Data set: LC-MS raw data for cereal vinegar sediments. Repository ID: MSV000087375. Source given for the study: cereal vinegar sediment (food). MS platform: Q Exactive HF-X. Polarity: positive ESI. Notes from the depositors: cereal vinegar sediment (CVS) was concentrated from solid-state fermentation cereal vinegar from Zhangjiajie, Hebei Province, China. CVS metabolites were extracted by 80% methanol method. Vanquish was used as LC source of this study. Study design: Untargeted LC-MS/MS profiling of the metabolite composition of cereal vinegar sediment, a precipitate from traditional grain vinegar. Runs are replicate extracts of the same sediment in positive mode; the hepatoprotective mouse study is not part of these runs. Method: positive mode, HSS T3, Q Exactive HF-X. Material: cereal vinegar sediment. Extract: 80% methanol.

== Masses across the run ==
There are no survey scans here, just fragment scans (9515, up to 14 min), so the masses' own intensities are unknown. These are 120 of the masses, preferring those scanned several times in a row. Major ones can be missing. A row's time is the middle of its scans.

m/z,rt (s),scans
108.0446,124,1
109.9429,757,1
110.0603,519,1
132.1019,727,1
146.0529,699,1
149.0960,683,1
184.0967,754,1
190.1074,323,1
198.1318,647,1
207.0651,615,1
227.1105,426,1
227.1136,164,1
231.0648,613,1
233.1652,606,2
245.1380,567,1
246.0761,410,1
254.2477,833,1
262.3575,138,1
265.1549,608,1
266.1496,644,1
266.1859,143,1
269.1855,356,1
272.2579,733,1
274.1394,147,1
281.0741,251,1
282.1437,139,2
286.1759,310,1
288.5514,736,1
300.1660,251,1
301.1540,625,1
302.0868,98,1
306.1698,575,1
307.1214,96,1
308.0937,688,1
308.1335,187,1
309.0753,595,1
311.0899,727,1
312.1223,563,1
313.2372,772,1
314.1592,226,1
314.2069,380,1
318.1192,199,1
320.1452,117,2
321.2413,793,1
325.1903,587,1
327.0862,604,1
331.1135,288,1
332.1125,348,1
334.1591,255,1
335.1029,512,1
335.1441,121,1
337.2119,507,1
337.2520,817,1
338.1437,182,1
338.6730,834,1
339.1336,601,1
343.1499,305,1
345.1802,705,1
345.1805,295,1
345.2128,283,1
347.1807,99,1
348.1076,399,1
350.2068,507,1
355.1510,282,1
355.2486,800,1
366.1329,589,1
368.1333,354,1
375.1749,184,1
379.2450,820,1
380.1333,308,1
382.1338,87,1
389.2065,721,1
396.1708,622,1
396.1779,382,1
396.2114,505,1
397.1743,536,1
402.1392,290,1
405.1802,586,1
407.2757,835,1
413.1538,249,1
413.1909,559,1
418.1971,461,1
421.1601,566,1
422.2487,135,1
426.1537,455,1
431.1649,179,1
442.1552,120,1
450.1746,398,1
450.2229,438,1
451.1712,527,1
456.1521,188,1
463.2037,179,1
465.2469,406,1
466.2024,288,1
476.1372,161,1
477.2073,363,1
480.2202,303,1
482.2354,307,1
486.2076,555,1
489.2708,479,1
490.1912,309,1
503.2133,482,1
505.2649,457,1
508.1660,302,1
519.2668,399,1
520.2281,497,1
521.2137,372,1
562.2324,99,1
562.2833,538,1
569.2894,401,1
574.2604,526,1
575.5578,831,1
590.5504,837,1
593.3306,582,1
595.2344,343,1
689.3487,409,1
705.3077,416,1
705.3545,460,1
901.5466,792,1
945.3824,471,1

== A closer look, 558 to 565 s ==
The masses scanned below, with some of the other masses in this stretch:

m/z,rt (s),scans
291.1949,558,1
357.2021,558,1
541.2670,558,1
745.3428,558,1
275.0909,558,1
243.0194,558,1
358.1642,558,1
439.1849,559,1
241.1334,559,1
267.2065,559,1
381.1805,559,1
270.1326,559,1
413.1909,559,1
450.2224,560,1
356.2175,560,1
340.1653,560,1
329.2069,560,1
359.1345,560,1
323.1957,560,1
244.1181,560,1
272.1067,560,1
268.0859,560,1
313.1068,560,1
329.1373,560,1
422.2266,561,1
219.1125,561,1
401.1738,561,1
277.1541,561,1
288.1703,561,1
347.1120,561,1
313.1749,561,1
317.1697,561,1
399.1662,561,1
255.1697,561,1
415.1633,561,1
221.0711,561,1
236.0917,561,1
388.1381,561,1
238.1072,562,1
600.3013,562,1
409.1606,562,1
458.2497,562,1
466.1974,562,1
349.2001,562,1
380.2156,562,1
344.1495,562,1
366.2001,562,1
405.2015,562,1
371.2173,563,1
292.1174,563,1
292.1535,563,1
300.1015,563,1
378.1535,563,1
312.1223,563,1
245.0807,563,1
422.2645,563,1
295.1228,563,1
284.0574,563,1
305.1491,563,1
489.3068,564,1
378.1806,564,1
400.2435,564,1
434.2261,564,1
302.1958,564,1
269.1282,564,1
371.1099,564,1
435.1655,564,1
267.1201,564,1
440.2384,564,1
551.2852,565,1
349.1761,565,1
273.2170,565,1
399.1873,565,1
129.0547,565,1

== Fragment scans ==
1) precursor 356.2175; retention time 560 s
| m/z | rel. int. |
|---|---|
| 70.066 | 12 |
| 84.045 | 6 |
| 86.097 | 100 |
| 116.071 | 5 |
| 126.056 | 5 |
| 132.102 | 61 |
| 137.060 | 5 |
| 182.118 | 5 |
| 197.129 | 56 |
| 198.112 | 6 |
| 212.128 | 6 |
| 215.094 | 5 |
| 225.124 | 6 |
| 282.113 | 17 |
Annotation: Ion formula C17H30N3O5+; adduct and structure open.
Peaks: 70.066 = C4H8N+ | 84.045 = C4H6NO+ | 86.097 = C5H12N+ | 116.071 = C5H10NO2+ | 126.056 = C6H8NO2+ | 132.102 = C6H14NO2+ | 137.060 = C8H9O2+ | 182.118 = C10H16NO2+ | 197.129 = C10H17N2O2+ | 198.112 = C10H16NO3+ | 212.128 = C11H18NO3+ | 225.124 = C11H17N2O3+

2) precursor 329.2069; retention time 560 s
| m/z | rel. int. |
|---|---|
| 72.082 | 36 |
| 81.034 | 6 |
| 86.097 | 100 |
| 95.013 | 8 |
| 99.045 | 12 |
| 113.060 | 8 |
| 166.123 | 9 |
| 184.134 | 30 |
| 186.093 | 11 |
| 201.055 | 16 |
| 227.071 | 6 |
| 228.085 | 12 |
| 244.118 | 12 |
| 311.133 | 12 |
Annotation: C16H29N2O5+; most likely C16H28N2O5 as [M+H]+. No structure assigned.
Peaks: 72.082 = C4H10N+ | 81.034 = C5H5O+ | 86.097 = C5H12N+ | 95.013 = C5H3O2+ | 99.045 = C5H7O2+ | 113.060 = C6H9O2+ | 166.123 = C10H16NO+ | 184.134 = C10H18NO2+

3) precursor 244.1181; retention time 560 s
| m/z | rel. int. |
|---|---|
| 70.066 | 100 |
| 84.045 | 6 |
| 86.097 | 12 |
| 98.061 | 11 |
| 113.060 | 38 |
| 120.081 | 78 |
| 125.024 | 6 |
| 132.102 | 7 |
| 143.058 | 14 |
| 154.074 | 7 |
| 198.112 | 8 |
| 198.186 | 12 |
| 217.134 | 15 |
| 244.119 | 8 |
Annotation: Ion formula C11H18NO5+; adduct and structure open. Likely class: Carboxylic acids and derivatives.
Peaks: 70.066 = C4H8N+ | 84.045 = C4H6NO+ | 86.097 = C5H12N+ | 98.061 = C5H8NO+ | 113.060 = C6H9O2+ | 120.081 = C8H10N+ | 125.024 = C6H5O3+ | 132.102 = C6H14NO2+ | 244.119 = C11H18NO5+ precursor

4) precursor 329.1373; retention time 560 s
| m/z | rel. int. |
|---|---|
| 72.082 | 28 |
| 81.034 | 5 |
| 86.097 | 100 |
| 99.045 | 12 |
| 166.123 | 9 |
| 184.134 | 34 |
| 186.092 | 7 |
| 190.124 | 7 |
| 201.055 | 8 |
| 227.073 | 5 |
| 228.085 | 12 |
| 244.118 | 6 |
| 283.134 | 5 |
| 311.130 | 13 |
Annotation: Small ions: 166.123 C10H16NO+, 99.045 C5H7O2+, 86.097 C5H12N+, 81.034 C5H5O+, 72.082 C4H10N+. Possible markers: 86.097 (leucine or isoleucine immonium).

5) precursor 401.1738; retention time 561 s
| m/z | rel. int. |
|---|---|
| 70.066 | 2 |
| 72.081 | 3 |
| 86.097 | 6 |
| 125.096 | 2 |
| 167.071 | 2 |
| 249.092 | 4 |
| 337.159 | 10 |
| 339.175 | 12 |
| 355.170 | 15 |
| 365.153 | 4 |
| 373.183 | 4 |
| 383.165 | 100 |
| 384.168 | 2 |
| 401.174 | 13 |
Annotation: Neutral losses: H2O to 383.165, CH2O2 to 355.170. Tentative formulas, best first: C18H29N2O6S+ 0.76. The first would be C18H28N2O6S as [M+H]+. Assuming C18H29N2O6S+: assigned ions: 383.165 C18H27N2O5S+, 355.170 C17H27N2O4S+, 339.175 C17H27N2O3S+, 337.159 C17H25N2O3S+, 86.097 C5H12N+.

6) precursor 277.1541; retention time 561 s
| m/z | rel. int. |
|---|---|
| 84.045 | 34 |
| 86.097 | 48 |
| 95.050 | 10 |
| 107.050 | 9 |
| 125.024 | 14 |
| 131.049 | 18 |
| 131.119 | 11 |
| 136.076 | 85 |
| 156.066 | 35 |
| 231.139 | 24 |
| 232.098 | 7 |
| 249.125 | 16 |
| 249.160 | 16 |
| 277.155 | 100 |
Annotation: Ion formula C15H21N2O3+; adduct and structure open. Likely class: Carboxylic acids and derivatives.
Peaks: 84.045 = C4H6NO+ | 86.097 = C5H12N+ | 95.050 = C6H7O+ | 107.050 = C7H7O+ | 125.024 = C6H5O3+ | 131.049 = C9H7O+ | 131.119 = C6H15N2O+ | 136.076 = C8H10NO+ | 156.066 = C7H10NO3+ | 232.098 = C13H14NO3+ (loss of C2H7N) | 249.125 = C13H17N2O3+ (loss of C2H4) | 277.155 = C15H21N2O3+ precursor

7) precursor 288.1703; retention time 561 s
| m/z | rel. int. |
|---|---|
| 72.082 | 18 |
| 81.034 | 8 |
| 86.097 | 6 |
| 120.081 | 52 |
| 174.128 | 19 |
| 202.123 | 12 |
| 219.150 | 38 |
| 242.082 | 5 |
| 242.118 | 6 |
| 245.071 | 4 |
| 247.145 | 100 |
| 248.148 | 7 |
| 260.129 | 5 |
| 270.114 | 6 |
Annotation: Ion formula probably C16H22N3O2+.
Peaks: 72.082 = C4H10N+ | 81.034 = C5H5O+ | 86.097 = C5H12N+ | 120.081 = C8H10N+ | 174.128 = C12H16N+ | 202.123 = C13H16NO+ (loss of C3H6N2O) | 219.150 = C13H19N2O+ (loss of C3H3NO) | 242.118 = C15H16NO2+ (loss of CH6N2) | 247.145 = C14H19N2O2+ (loss of C2H3N)

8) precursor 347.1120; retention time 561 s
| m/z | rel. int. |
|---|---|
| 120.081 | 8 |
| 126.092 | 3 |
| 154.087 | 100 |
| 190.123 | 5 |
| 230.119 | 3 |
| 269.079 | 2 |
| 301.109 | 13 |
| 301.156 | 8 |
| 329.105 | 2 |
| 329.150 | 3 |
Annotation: Neutral losses: CH2O2 to 301.109. Small ions: 154.087 C8H12NO2+, 120.081 C8H10N+.

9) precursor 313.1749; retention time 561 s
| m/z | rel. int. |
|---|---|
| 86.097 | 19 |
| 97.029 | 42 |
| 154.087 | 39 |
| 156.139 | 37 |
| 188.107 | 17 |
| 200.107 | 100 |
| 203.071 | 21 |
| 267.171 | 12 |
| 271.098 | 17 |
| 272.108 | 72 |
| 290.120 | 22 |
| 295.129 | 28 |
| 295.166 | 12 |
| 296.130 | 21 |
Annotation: Ion formula probably C15H25N2O5+. This scan alone may not settle the call.
Peaks: 86.097 = C5H12N+ | 97.029 = C5H5O2+ | 154.087 = C8H12NO2+ | 156.139 = C9H18NO+ | 188.107 = C12H14NO+ | 200.107 = C13H14NO+ | 203.071 = C12H11O3+ | 267.171 = C14H23N2O3+ (loss of CH2O2) | 295.166 = C15H23N2O4+ (loss of H2O)

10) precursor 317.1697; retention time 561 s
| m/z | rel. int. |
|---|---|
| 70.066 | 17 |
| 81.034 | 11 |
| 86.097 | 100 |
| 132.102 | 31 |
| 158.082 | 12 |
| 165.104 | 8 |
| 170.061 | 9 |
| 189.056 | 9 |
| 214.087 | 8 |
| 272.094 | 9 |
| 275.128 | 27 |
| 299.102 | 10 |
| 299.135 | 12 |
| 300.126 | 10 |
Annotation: Ion formula probably C14H25N2O6+. This scan alone may not settle the call.
Peaks: 70.066 = C4H8N+ | 81.034 = C5H5O+ | 86.097 = C5H12N+ | 132.102 = C6H14NO2+ | 158.082 = C7H12NO3+ | 165.104 = C9H13N2O+ | 170.061 = C11H8NO+ | 189.056 = C11H9O3+ | 214.087 = C13H12NO2+

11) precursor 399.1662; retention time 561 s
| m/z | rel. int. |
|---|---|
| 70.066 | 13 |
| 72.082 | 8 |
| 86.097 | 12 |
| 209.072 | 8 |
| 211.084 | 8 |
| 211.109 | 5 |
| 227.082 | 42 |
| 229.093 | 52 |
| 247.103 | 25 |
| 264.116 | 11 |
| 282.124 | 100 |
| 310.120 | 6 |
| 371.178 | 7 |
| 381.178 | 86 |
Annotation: C20H23N4O5+; most likely C20H22N4O5 as [M+H]+. No structure assigned.
Peaks: 70.066 = C4H8N+ | 72.082 = C4H10N+ | 86.097 = C5H12N+ | 209.072 = C13H9N2O+ | 211.084 = C8H11N4O3+ | 211.109 = C10H15N2O3+ | 227.082 = C13H11N2O2+ | 264.116 = C18H16O2+• | 282.124 = C16H16N3O2+ | 310.120 = C17H16N3O3+ (loss of C3H7NO2)

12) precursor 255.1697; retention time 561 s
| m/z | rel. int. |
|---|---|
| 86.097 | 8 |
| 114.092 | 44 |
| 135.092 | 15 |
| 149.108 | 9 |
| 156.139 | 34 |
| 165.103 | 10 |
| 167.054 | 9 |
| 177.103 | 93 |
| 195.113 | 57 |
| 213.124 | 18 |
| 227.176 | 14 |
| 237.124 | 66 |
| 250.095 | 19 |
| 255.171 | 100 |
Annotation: Ion formula probably C13H23N2O3+.
Peaks: 86.097 = C5H12N+ | 114.092 = C6H12NO+ | 135.092 = C8H11N2+ | 149.108 = C9H13N2+ | 156.139 = C9H18NO+ (loss of C4H5NO2) | 165.103 = C9H13N2O+ (loss of C4H10O2) | 177.103 = C10H13N2O+ | 195.113 = C10H15N2O2+ (loss of C3H8O) | 213.124 = C10H17N2O3+ (loss of C3H6) | 227.176 = C12H23N2O2+ (loss of CO) | 255.171 = C13H23N2O3+ precursor

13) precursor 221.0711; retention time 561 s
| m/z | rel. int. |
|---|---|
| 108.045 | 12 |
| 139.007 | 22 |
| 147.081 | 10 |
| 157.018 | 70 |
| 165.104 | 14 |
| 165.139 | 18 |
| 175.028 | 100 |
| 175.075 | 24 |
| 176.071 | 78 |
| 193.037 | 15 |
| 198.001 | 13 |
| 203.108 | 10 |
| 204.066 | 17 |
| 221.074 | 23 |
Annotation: No confident match or formula.

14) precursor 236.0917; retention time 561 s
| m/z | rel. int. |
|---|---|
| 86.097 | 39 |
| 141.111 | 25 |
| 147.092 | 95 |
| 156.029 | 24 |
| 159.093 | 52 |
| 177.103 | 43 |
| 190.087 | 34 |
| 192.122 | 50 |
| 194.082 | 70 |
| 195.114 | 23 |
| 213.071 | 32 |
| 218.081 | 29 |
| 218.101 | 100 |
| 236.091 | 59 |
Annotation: Ion formula C12H14NO4+; adduct and structure open. This scan alone may not settle the call.

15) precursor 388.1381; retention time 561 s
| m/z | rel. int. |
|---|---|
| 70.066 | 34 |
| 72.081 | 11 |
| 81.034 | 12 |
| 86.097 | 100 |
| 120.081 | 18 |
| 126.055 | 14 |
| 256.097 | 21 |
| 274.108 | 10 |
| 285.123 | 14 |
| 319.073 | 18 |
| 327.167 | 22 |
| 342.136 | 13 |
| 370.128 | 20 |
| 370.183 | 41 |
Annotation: Ion formula probably C20H22NO7+.
Peaks: 70.066 = C4H8N+ | 72.081 = C4H10N+ | 81.034 = C5H5O+ | 86.097 = C5H12N+ | 120.081 = C8H10N+ | 126.055 = C6H8NO2+ | 274.108 = C15H16NO4+ | 342.136 = C19H20NO5+ (loss of CH2O2)

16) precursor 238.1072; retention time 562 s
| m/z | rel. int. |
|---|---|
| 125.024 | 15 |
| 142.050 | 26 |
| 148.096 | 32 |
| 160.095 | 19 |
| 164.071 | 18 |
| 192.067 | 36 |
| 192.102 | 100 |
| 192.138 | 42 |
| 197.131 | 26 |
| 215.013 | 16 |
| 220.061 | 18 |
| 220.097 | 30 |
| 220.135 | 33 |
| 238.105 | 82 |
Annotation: Neutral losses: H2O to 220.097, CH2O2 to 192.102, C2H6O to 192.067. Small ions: 142.050 C6H8NO3+, 125.024 C6H5O3+.

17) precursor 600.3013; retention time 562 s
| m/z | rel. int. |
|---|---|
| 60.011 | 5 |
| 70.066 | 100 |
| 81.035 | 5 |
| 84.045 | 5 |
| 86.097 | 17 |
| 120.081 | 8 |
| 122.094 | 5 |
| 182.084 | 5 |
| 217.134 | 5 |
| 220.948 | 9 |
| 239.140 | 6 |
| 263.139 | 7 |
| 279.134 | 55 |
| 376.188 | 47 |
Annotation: Small ions: 120.081 C8H10N+, 86.097 C5H12N+, 70.066 C4H8N+. Possible markers: 86.097 (leucine or isoleucine immonium), 70.066 (proline immonium).

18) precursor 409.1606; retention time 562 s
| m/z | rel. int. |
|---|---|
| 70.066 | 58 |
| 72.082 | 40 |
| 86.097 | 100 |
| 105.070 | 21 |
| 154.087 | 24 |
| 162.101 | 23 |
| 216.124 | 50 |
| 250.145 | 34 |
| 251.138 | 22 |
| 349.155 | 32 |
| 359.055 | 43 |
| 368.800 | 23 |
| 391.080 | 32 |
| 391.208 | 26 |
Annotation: Small ions: 154.087 C8H12NO2+, 105.070 C8H9+, 86.097 C5H12N+, 72.082 C4H10N+, 70.066 C4H8N+. Possible markers: 86.097 (leucine or isoleucine immonium), 70.066 (proline immonium). Tentative formulas, best first: C19H25N2O8+ 0.38.

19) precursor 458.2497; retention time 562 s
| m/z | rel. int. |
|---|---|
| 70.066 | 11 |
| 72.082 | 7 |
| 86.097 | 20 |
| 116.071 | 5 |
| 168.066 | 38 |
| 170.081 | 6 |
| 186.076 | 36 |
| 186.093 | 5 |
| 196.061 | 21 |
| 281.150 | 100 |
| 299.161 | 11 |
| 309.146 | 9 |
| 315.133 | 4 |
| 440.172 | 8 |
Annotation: Small ions: 168.066 C8H10NO3+, 116.071 C5H10NO2+, 86.097 C5H12N+, 72.082 C4H10N+, 70.066 C4H8N+. Possible markers: 86.097 (leucine or isoleucine immonium).

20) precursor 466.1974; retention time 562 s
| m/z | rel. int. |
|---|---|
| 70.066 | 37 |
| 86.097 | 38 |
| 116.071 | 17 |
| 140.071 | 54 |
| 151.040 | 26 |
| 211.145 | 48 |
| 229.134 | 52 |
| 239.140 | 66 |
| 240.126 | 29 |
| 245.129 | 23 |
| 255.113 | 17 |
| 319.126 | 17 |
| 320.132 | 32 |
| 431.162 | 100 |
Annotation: Neutral losses: H2O + NH3 to 431.162. Small ions: 140.071 C7H10NO2+, 116.071 C5H10NO2+, 86.097 C5H12N+, 70.066 C4H8N+. Possible markers: 86.097 (leucine or isoleucine immonium), 70.066 (proline immonium). Tentative formulas, best first: C25H28N3O6+ 0.26.

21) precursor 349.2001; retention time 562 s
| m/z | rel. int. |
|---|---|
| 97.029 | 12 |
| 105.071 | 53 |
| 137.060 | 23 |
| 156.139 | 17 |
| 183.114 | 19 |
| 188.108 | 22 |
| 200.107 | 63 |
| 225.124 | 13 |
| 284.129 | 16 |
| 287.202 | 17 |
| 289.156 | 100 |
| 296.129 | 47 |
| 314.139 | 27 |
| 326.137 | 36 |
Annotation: Small ions: 156.139 C9H18NO+, 105.071 C8H9+, 97.029 C5H5O2+.

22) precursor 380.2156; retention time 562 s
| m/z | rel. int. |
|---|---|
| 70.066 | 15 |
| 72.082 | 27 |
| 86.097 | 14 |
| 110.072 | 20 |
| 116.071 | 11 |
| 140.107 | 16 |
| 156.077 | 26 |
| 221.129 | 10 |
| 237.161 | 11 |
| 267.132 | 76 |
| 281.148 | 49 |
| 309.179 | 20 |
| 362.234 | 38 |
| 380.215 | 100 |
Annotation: Ion formula probably C17H31N3NaO5+. This ion alone may not settle the call.
Peaks: 70.066 = C4H8N+ | 72.082 = C4H10N+ | 86.097 = C5H12N+ | 110.072 = C5H8N3+ | 116.071 = C5H10NO2+ | 140.107 = C8H14NO+ | 156.077 = C6H10N3O2+ | 221.129 = C12H17N2O2+ | 237.161 = C13H21N2O2+ | 267.132 = C11H20N2NaO4+ | 281.148 = C12H22N2NaO4+ (loss of C5H9NO) | 309.179 = C14H26N2NaO4+ (loss of C3H5NO) | 380.215 = C17H31N3NaO5+ precursor

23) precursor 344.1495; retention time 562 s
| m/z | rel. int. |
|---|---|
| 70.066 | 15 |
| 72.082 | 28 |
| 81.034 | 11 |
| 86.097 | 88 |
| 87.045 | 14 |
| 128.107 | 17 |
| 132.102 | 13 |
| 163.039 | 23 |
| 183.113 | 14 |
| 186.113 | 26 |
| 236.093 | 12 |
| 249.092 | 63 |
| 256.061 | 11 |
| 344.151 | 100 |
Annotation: Ion formula probably C19H22NO5+.
Peaks: 70.066 = C4H8N+ | 72.082 = C4H10N+ | 81.034 = C5H5O+ | 86.097 = C5H12N+ | 87.045 = C4H7O2+ | 128.107 = C7H14NO+ | 132.102 = C6H14NO2+ | 163.039 = C9H7O3+ | 186.113 = C9H16NO3+ | 236.093 = C12H14NO4+ | 249.092 = C17H13O2+ | 256.061 = C14H10NO4+ (loss of C5H12O) | 344.151 = C19H22NO5+ precursor

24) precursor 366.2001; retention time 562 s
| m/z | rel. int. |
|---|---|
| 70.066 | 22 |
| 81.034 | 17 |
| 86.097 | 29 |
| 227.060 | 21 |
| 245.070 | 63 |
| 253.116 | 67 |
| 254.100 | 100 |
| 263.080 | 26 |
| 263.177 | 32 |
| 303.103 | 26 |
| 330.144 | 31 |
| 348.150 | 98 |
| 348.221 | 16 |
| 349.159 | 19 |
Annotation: Small ions: 86.097 C5H12N+, 81.034 C5H5O+, 70.066 C4H8N+. Possible markers: 86.097 (leucine or isoleucine immonium), 70.066 (proline immonium).

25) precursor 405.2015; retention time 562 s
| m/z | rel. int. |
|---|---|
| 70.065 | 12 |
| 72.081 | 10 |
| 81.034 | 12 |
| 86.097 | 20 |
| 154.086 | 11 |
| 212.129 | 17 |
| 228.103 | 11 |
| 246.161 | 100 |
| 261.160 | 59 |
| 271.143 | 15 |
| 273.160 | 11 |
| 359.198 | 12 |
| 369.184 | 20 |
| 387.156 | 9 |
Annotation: Ion formula probably C21H29N2O6+. This ion alone may not settle the call.

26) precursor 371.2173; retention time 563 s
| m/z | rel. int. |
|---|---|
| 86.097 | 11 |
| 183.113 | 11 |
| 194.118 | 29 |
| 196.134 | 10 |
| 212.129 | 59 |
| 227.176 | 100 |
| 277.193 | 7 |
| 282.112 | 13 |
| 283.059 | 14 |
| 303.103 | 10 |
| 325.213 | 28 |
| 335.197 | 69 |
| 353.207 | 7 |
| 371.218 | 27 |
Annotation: Ion formula C18H31N2O6+; adduct and structure open.
Peaks: 86.097 = C5H12N+ | 183.113 = C9H15N2O2+ | 194.118 = C11H16NO2+ | 196.134 = C11H18NO2+ | 212.129 = C11H18NO3+ | 227.176 = C12H23N2O2+ | 277.193 = C16H25N2O2+ (loss of C2H6O4) | 282.112 = C14H18O6+• | 325.213 = C17H29N2O4+ (loss of CH2O2) | 335.197 = C18H27N2O4+ (loss of 2 H2O) | 371.218 = C18H31N2O6+ precursor

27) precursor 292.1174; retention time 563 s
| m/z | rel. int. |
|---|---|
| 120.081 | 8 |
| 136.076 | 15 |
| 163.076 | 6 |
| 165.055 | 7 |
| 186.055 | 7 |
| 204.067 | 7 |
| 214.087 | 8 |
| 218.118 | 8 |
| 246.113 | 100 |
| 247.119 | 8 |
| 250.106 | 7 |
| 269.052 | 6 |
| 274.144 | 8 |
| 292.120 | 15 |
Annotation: C15H18NO5+; most likely C15H17NO5 as [M+H]+. No structure assigned.
Peaks: 120.081 = C8H10N+ | 136.076 = C8H10NO+ | 163.076 = C10H11O2+ | 165.055 = C9H9O3+ | 186.055 = C11H8NO2+ | 204.067 = C11H10NO3+ (loss of C4H8O2) | 214.087 = C13H12NO2+ (loss of C2H6O3) | 218.118 = C13H16NO2+ (loss of C2H2O3) | 246.113 = C14H16NO3+ (loss of CH2O2) | 292.120 = C15H18NO5+ precursor

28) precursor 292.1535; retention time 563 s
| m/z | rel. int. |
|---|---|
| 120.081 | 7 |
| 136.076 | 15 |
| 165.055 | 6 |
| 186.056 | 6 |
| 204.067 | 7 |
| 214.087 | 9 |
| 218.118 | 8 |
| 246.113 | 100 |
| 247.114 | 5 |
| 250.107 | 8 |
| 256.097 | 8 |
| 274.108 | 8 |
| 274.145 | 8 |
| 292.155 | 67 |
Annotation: C16H22NO4+; most likely C16H21NO4 as [M+H]+. No structure assigned.
Peaks: 120.081 = C8H10N+ | 136.076 = C8H10NO+ | 165.055 = C9H9O3+ | 204.067 = C11H10NO3+ (loss of C5H12O) | 214.087 = C13H12NO2+ | 218.118 = C13H16NO2+ (loss of C3H6O2) | 246.113 = C14H16NO3+ (loss of C2H6O) | 274.145 = C16H20NO3+ (loss of H2O) | 292.155 = C16H22NO4+ precursor

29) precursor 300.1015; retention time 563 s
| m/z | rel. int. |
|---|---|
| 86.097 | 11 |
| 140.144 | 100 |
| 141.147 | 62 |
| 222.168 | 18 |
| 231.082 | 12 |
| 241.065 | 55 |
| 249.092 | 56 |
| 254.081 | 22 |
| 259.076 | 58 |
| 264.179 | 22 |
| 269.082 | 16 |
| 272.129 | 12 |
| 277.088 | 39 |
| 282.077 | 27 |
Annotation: Small ions: 140.144 C9H18N+, 86.097 C5H12N+.

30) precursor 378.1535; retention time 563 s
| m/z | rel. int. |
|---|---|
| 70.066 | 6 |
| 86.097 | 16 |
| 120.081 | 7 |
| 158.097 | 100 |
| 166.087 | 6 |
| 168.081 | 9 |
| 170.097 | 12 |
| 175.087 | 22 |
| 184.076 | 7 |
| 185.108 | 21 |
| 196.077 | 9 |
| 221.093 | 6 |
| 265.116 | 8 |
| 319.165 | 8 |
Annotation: Small ions: 170.097 C12H12N+, 158.097 C11H12N+, 120.081 C8H10N+, 86.097 C5H12N+, 70.066 C4H8N+.

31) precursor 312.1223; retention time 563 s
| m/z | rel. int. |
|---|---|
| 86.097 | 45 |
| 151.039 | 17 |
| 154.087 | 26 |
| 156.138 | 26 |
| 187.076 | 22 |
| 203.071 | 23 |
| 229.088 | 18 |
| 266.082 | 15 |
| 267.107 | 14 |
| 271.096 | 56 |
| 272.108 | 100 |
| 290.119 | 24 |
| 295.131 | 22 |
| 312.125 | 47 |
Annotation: Neutral losses: C2H6O to 266.082. Small ions: 154.087 C8H12NO2+, 86.097 C5H12N+. Possible markers: 86.097 (leucine or isoleucine immonium).

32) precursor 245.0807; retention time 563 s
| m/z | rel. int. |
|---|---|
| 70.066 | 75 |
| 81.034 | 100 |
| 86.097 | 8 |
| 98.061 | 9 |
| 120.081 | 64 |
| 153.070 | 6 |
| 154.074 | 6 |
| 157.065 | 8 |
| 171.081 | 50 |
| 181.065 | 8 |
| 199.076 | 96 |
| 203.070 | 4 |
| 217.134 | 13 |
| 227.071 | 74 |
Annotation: Neutral losses: H2O to 227.071, CH2O2 to 199.076, C2H2O3 to 171.081. Small ions: 98.061 C5H8NO+, 86.097 C5H12N+, 81.034 C5H5O+, 70.066 C4H8N+. Possible markers: 70.066 (proline immonium).

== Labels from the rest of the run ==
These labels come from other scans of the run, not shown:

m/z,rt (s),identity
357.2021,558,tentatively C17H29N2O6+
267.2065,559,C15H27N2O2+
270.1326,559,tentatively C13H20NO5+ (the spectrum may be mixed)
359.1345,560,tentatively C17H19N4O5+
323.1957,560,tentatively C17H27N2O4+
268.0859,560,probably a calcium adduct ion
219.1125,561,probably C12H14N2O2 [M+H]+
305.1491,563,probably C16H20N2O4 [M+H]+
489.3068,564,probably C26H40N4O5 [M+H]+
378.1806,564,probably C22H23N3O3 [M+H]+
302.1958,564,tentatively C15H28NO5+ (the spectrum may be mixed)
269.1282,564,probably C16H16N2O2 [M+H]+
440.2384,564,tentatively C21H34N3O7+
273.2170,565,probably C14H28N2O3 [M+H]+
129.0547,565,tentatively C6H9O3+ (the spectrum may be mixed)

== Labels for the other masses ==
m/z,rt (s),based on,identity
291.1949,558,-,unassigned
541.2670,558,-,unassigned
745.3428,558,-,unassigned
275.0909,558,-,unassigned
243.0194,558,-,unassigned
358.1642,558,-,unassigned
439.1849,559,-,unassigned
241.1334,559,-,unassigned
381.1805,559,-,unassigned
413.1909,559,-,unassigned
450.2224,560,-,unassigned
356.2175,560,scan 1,C17H30N3O5+
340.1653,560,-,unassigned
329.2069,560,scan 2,probably C16H28N2O5 [M+H]+
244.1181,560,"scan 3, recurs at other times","C11H18NO5+ (perhaps background, or a peak's tail)"
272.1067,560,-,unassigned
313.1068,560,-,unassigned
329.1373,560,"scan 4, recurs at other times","unassigned (perhaps background, or a peak's tail)"
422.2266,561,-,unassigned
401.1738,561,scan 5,unassigned
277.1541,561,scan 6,C15H21N2O3+
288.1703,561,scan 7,tentatively C16H22N3O2+
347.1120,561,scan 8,unassigned
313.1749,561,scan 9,tentatively C15H25N2O5+
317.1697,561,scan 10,tentatively C14H25N2O6+
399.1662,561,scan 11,probably C20H22N4O5 [M+H]+
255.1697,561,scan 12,tentatively C13H23N2O3+
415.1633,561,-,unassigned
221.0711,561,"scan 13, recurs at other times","unassigned (perhaps background, or a peak's tail)"
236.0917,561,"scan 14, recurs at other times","probably C12H14NO4+ (perhaps background, or a peak's tail)"
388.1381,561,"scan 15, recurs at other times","tentatively C20H22NO7+ (perhaps background, or a peak's tail)"
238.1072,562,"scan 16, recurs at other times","unassigned (perhaps background, or a peak's tail)"
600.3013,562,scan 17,unassigned
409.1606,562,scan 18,unassigned
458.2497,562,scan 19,unassigned
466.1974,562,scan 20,unassigned
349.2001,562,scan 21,unassigned
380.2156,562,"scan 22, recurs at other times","tentatively C17H31N3NaO5+ (perhaps background, or a peak's tail)"
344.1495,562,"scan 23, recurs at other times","tentatively C19H22NO5+ (perhaps background, or a peak's tail)"
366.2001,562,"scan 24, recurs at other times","unassigned (perhaps background, or a peak's tail)"
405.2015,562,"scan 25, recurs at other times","tentatively C21H29N2O6+ (perhaps background, or a peak's tail)"
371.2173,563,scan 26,C18H31N2O6+
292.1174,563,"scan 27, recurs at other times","probably C15H17NO5 [M+H]+ (perhaps background, or a peak's tail)"
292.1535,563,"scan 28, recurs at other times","probably C16H21NO4 [M+H]+ (perhaps background, or a peak's tail)"
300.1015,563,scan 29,unassigned
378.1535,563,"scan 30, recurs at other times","unassigned (perhaps background, or a peak's tail)"
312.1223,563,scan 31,unassigned
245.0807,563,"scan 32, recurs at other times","unassigned (perhaps background, or a peak's tail)"
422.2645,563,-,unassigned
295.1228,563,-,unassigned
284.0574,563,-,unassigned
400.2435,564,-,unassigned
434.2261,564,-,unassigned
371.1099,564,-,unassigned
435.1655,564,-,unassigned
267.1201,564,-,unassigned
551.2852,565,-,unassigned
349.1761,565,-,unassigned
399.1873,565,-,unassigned